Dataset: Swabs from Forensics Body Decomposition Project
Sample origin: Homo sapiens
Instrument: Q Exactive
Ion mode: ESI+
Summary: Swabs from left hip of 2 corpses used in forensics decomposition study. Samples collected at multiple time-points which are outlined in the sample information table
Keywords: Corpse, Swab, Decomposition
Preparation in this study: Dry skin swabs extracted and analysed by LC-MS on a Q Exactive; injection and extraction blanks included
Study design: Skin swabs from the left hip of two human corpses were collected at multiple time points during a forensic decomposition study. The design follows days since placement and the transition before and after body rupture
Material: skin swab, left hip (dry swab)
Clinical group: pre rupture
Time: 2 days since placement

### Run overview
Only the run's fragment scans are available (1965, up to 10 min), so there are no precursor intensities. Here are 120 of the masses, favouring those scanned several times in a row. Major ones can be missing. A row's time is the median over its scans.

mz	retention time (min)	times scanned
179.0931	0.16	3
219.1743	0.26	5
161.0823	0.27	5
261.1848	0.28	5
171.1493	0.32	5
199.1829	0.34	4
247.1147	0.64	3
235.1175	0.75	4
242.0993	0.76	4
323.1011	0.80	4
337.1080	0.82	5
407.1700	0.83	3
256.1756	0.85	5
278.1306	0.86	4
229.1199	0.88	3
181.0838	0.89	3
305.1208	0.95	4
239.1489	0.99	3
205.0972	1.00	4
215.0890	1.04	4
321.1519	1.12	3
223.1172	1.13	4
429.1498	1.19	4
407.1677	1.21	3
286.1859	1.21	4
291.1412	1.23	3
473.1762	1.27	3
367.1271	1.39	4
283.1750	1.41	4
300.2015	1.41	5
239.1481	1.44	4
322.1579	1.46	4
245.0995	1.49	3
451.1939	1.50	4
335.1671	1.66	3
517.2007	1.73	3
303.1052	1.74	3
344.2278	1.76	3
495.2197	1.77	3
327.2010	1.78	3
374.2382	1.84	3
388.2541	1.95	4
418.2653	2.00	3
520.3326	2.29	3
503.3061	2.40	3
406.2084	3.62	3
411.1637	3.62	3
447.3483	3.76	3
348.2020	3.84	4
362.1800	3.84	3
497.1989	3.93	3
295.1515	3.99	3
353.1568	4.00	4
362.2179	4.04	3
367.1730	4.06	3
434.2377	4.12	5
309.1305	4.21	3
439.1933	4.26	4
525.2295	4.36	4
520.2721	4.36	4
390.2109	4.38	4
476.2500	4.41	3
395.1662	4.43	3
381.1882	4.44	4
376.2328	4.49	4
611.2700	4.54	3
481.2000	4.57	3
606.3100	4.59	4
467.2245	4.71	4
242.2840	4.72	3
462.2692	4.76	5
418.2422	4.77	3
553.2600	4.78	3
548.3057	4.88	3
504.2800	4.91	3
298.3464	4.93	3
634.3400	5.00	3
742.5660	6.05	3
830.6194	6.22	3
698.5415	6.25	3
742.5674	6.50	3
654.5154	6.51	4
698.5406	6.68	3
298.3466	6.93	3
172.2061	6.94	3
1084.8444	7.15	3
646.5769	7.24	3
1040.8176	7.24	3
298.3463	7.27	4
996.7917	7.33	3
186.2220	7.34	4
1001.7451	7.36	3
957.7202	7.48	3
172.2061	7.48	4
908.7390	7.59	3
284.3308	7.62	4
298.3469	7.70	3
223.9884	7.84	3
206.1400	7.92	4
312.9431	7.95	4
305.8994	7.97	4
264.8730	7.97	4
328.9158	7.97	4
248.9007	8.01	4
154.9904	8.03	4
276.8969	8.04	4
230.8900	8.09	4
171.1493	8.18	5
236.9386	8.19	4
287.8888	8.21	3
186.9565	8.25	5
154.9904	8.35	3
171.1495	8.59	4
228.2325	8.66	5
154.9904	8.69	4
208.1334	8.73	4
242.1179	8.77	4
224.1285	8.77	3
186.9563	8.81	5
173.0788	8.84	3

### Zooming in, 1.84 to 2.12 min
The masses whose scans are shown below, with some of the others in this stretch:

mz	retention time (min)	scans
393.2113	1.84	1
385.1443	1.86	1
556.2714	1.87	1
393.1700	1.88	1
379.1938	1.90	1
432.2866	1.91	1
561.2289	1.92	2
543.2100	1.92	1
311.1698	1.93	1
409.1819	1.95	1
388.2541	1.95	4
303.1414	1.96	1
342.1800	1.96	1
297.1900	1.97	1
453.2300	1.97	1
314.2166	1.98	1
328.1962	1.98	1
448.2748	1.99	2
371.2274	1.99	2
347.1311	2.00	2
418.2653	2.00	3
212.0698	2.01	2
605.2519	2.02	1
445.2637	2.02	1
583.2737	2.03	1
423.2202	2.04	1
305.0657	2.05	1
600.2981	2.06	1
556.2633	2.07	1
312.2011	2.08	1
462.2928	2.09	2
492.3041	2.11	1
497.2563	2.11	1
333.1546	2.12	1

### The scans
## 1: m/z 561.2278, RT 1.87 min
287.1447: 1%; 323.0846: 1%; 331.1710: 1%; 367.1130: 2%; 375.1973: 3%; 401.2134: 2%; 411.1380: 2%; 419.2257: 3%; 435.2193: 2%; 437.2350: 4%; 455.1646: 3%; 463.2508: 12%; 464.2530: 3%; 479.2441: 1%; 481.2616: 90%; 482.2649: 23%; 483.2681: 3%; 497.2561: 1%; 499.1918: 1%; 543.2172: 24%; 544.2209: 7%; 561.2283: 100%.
Likely formula C20H43O14P ([M+Na]+, ion C20H43NaO14P+).
Chance of each structure for C20H43O14P [M+Na]+: O=P(O)(O)OCCOCCOCCOCCOCCOCCOCCOCCOCCOCCO (in silico) 0.16 | none of these 0.84
Fragment ions: 437.2350 = C18H38NaO10+ | 463.2508 = C20H40NaO10+ | 481.2616 = C20H42NaO11+ | 543.2172 = C20H41NaO13P+ | 561.2283 = precursor

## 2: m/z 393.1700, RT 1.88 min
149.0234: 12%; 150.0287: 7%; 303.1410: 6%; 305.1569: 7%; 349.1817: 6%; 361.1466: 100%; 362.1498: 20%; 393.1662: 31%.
Candidate ion formulas, none certain: C19H30NaO5S+, score 0.16. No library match.

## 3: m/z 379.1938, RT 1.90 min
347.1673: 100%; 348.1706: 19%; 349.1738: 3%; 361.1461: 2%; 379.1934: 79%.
Tentative composition C22H24FN4O+.
Fragment ions: 347.1673 = C21H20FN4+ | 379.1934 = precursor

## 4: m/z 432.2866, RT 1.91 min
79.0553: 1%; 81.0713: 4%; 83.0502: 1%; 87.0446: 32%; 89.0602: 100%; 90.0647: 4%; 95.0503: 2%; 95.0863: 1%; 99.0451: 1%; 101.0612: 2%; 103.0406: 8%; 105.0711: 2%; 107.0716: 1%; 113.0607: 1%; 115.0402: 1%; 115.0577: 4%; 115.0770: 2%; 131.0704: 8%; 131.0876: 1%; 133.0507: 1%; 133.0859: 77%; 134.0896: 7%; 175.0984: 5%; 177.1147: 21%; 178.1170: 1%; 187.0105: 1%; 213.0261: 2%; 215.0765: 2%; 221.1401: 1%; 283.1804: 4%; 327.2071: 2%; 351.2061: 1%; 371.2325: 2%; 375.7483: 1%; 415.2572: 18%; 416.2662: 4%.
Fragments with one fitting formula: 131.0704 C6H11O3+, 89.0602 C4H9O2+, 87.0446 C4H7O2+. Possible markers: 89.0602 (polyethylene glycol unit). Formula: undetermined. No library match.

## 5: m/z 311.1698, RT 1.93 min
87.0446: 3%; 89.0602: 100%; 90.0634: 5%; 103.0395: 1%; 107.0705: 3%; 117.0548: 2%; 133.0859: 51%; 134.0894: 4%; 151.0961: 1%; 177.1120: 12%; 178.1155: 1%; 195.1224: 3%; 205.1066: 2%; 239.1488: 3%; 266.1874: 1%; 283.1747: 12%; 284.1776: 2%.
Likely O=COCCOCCOCCOCCOCCOCCO (C13H26O8, [M+H]+).
Chance of each structure for C13H26O8 [M+H]+: O=COCCOCCOCCOCCOCCOCCO 0.70 | none of these 0.30
Fragment ions: 89.0602 = C4H9O2+ (piece *CCOCCO) | 283.1747 = C12H27O7+

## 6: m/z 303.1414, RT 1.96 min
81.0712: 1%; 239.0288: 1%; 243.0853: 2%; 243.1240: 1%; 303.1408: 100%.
Tentative composition C12H24NaO7+.
Fragment ions: 243.0853 = C9H16NaO6+ | 243.1240 = C12H19O5+ | 303.1408 = precursor

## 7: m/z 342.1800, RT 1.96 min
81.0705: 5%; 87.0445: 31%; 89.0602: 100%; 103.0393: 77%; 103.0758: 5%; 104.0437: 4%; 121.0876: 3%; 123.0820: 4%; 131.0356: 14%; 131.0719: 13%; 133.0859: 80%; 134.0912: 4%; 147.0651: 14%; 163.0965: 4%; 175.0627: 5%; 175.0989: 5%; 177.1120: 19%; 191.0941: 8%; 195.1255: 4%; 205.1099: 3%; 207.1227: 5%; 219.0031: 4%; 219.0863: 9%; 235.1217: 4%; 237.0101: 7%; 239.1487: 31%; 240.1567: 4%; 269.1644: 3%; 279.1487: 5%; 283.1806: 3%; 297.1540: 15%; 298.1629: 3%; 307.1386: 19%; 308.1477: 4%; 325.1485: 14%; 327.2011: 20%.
Fragments with one fitting formula: 103.0758 C5H11O2+, 103.0393 C4H7O3+, 89.0602 C4H9O2+, 87.0445 C4H7O2+. Possible markers: 89.0602 (polyethylene glycol unit). Formula: undetermined. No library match.

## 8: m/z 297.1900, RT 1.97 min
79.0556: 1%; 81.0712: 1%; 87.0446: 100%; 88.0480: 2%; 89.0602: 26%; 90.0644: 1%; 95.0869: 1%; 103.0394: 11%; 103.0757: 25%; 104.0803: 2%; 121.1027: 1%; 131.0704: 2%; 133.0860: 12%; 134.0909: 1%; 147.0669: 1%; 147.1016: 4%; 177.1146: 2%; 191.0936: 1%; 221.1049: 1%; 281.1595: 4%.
Tentatively hexaethylene glycol monomethyl ether, COCCOCCOCCOCCOCCOCCO (C13H28O7, [M+H]+).
Chance of each structure for C13H28O7 [M+H]+: hexaethylene glycol monomethyl ether, COCCOCCOCCOCCOCCOCCO 0.56 | none of these 0.44
Fragment ions: 87.0446 = C4H7O2+ | 89.0602 = C4H9O2+ | 103.0394 = C4H7O3+ | 103.0757 = C5H11O2+ | 147.1016 = C7H15O3+

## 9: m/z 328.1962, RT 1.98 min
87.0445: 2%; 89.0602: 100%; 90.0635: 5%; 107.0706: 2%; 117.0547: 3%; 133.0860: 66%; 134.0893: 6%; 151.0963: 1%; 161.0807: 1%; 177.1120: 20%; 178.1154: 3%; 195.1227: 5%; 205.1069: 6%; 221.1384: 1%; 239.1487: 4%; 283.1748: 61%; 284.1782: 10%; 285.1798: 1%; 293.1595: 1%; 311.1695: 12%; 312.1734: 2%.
Comes out with scan 5, and the two masses fit one molecule, C13H26O8, as [M+H]+ there and [M+NH4]+ here. Likely O=COCCOCCOCCOCCOCCOCCO (C13H26O8, [M+NH4]+). Class: Carboxylic acids and derivatives.
Chance of each structure for C13H26O8 [M+NH4]+: O=COCCOCCOCCOCCOCCOCCO 0.74 | none of these 0.26
Fragment ions: 89.0602 = C4H9O2+ (piece *CCOCCO) | 195.1227 = C8H19O5+ | 239.1487 = C10H23O6+ | 283.1748 = C12H27O7+ | 311.1695 = C13H27O8+

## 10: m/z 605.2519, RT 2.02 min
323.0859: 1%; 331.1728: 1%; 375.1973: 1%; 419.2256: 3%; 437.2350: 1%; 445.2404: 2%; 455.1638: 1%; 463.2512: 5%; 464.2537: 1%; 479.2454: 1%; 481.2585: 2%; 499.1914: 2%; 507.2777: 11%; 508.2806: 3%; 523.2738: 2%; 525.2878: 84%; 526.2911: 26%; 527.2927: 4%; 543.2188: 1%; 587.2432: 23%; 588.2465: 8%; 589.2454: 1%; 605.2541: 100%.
Likely formula C22H47O15P ([M+Na]+, ion C22H47NaO15P+).
Chance of each structure for C22H47O15P [M+Na]+: O=P(O)(O)OCCOCCOCCOCCOCCOCCOCCOCCOCCOCCOCCO (in silico) 0.15 | none of these 0.85
Fragment ions: 463.2512 = C20H40NaO10+ | 507.2777 = C22H44NaO11+ | 525.2878 = C22H46NaO12+ | 587.2432 = C22H45NaO14P+ | 605.2541 = precursor

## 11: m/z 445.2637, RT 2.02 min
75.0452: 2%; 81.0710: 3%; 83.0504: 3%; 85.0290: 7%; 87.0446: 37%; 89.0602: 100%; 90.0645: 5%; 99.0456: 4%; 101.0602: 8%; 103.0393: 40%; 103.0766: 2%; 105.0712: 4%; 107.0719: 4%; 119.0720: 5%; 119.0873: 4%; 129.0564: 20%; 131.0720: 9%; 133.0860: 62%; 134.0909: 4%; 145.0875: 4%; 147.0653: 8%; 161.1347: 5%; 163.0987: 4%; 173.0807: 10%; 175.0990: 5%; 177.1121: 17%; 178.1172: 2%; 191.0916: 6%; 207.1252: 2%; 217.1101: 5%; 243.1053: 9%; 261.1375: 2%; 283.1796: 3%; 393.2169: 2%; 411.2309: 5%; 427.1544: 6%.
Tentative composition C19H41O11+.
Fragment ions: 85.0290 = C4H5O2+ | 87.0446 = C4H7O2+ | 89.0602 = C4H9O2+ | 101.0602 = C5H9O2+ | 103.0393 = C4H7O3+ | 147.0653 = C6H11O4+ | 173.0807 = C8H13O4+ | 191.0916 = C8H15O5+

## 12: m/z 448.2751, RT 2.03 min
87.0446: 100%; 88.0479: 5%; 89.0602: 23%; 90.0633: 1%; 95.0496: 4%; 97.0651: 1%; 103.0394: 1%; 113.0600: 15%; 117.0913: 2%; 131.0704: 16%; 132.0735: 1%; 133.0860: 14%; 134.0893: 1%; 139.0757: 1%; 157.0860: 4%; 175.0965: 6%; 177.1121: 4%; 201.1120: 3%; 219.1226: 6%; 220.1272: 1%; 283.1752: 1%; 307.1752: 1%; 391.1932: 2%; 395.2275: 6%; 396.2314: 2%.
Tentative composition C18H42NO11+.
Fragment ions: 87.0446 = C4H7O2+ | 89.0602 = C4H9O2+ | 95.0496 = C6H7O+ | 113.0600 = C6H9O2+ | 131.0704 = C6H11O3+ | 175.0965 = C8H15O4+ | 219.1226 = C10H19O5+ | 395.2275 = C18H35O9+

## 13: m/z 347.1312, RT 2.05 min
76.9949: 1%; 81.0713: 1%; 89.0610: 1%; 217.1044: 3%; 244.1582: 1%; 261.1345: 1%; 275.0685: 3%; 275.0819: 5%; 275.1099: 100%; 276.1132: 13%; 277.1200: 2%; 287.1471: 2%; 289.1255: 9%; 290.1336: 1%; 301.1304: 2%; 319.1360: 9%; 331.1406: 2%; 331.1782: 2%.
Candidate ion formulas, none certain: C13H24NaO9+, score 0.19. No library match.

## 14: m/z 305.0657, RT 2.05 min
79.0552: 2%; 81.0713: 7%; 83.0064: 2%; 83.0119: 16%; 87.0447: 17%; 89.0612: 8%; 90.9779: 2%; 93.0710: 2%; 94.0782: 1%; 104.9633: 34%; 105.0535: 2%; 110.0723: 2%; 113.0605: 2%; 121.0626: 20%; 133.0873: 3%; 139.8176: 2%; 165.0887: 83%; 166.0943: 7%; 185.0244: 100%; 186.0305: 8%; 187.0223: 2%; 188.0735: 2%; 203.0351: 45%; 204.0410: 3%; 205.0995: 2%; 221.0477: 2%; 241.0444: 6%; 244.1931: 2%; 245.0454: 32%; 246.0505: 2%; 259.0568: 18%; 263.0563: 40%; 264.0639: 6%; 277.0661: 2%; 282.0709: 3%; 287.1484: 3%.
Mass differences fit C2H2O to 263.0563, C2H4O2 to 245.0454. Fragments with one fitting formula: 87.0447 C4H7O2+. Candidate ion formulas, none certain: C10H18NaO7S+, score 0.11. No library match.

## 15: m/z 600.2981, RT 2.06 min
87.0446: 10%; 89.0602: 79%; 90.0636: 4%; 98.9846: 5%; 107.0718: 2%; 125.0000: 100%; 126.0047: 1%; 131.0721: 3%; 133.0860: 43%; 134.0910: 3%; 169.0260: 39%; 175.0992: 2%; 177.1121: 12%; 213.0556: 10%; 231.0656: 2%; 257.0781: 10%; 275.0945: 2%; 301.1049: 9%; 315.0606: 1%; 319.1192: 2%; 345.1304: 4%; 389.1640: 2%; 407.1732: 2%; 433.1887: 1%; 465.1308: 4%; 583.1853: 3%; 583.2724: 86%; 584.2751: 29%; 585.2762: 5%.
Appears at about the same time as scan 10, and the two masses fit one molecule, C22H47O15P, as [M+Na]+ there and [M+NH4]+ here. The ion is then C22H51NO15P+.
Chance of each structure for C22H47O15P [M+NH4]+: O=P(O)(O)OCCOCCOCCOCCOCCOCCOCCOCCOCCOCCOCCO (in silico) 0.20 | none of these 0.80
Fragment ions: 87.0446 = C4H7O2+ | 89.0602 = C4H9O2+ | 98.9846 = H4O4P+ | 125.0000 = C2H6O4P+ | 169.0260 = C4H10O5P+ | 213.0556 = C13H9O3+ | 257.0781 = C8H18O7P+ | 301.1049 = C10H22O8P+ | 583.2724 = C22H48O15P+

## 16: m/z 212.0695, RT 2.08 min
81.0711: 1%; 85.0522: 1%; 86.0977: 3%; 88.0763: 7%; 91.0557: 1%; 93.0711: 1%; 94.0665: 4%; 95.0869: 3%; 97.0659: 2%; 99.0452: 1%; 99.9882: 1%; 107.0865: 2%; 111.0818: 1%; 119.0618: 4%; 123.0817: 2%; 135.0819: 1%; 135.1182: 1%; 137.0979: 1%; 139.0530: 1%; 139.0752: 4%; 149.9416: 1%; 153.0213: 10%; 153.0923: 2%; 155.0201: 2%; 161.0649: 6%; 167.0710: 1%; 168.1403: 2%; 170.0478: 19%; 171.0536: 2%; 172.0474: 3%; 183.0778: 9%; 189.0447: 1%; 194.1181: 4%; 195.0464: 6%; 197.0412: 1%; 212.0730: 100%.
Fragments with one fitting formula: 167.0710 C9H11O3+, 88.0763 C4H10NO+. Formula: undetermined. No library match.

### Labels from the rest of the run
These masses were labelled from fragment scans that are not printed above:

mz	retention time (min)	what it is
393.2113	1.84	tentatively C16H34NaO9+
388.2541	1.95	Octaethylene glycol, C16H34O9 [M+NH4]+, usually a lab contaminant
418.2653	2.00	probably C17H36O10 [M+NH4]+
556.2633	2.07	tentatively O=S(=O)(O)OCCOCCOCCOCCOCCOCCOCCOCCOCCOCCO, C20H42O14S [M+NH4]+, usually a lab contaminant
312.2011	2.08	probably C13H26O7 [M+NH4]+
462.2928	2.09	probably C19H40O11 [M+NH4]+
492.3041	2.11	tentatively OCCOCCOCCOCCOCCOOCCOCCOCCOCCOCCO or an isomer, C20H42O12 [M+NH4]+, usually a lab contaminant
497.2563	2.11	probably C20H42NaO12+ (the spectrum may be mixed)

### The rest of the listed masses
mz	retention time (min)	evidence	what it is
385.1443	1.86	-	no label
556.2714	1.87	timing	probably [M+NH4]+ of the molecule that gives 561.2289 (C20H43O14P)
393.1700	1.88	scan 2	no label
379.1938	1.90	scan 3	tentatively C22H24FN4O+
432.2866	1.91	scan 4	no label
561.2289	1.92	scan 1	probably C20H43O14P [M+Na]+
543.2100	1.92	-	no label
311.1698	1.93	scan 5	likely O=COCCOCCOCCOCCOCCOCCO, C13H26O8 [M+H]+, usually a lab contaminant
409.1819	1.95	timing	probably [M+K]+ of the molecule that gives 388.2541 (Octaethylene glycol), usually a lab contaminant
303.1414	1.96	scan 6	tentatively C12H24NaO7+
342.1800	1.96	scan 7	no label
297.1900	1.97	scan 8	tentatively hexaethylene glycol monomethyl ether, C13H28O7 [M+H]+, usually a lab contaminant
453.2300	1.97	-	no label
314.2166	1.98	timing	probably [M+NH4]+ of the molecule that gives 297.1900 (tentatively hexaethylene glycol monomethyl ether), usually a lab contaminant
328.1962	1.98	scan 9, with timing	probably [M+NH4]+ of the molecule that gives 311.1698 (likely O=COCCOCCOCCOCCOCCOCCO), usually a lab contaminant
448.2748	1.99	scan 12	tentatively C18H42NO11+
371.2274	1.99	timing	probably [M+H]+ of the molecule that gives 388.2541 (Octaethylene glycol), usually a lab contaminant
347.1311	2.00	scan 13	no label
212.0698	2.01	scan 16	no label
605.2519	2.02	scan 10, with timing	probably [M+Na]+ of the molecule that gives 600.2981 (C22H47O15P)
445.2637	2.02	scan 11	tentatively C19H41O11+
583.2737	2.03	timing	probably [M+H]+ of the molecule that gives 600.2981 (C22H47O15P)
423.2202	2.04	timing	probably [M+Na]+ of the molecule that gives 418.2653 (C17H36O10)
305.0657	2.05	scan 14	no label
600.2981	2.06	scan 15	probably C22H47O15P [M+NH4]+
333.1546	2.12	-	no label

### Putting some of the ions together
- At 1.92 min, 2 masses probably come from one molecule, C20H43O14P: 561.2289 [M+Na]+ and 556.2714 [M+NH4]+.
- At 1.93 min, 2 masses probably come from one molecule, likely O=COCCOCCOCCOCCOCCOCCO (C13H26O8), usually a lab contaminant: 311.1698 [M+H]+ and 328.1962 [M+NH4]+.
- At 1.95 min, 3 masses probably come from one molecule, Octaethylene glycol (C16H34O9), usually a lab contaminant: 388.2541 [M+NH4]+, 371.2274 [M+H]+ and 409.1819 [M+K]+.
- At 1.97 min, 2 masses probably come from one molecule, tentatively hexaethylene glycol monomethyl ether (C13H28O7), usually a lab contaminant: 297.1900 [M+H]+ and 314.2166 [M+NH4]+.
- At 2.00 min, 2 masses probably come from one molecule, C17H36O10: 418.2653 [M+NH4]+ and 423.2202 [M+Na]+.
- At 2.06 min, 3 masses probably come from one molecule, C22H47O15P: 600.2981 [M+NH4]+, 583.2737 [M+H]+ and 605.2519 [M+Na]+.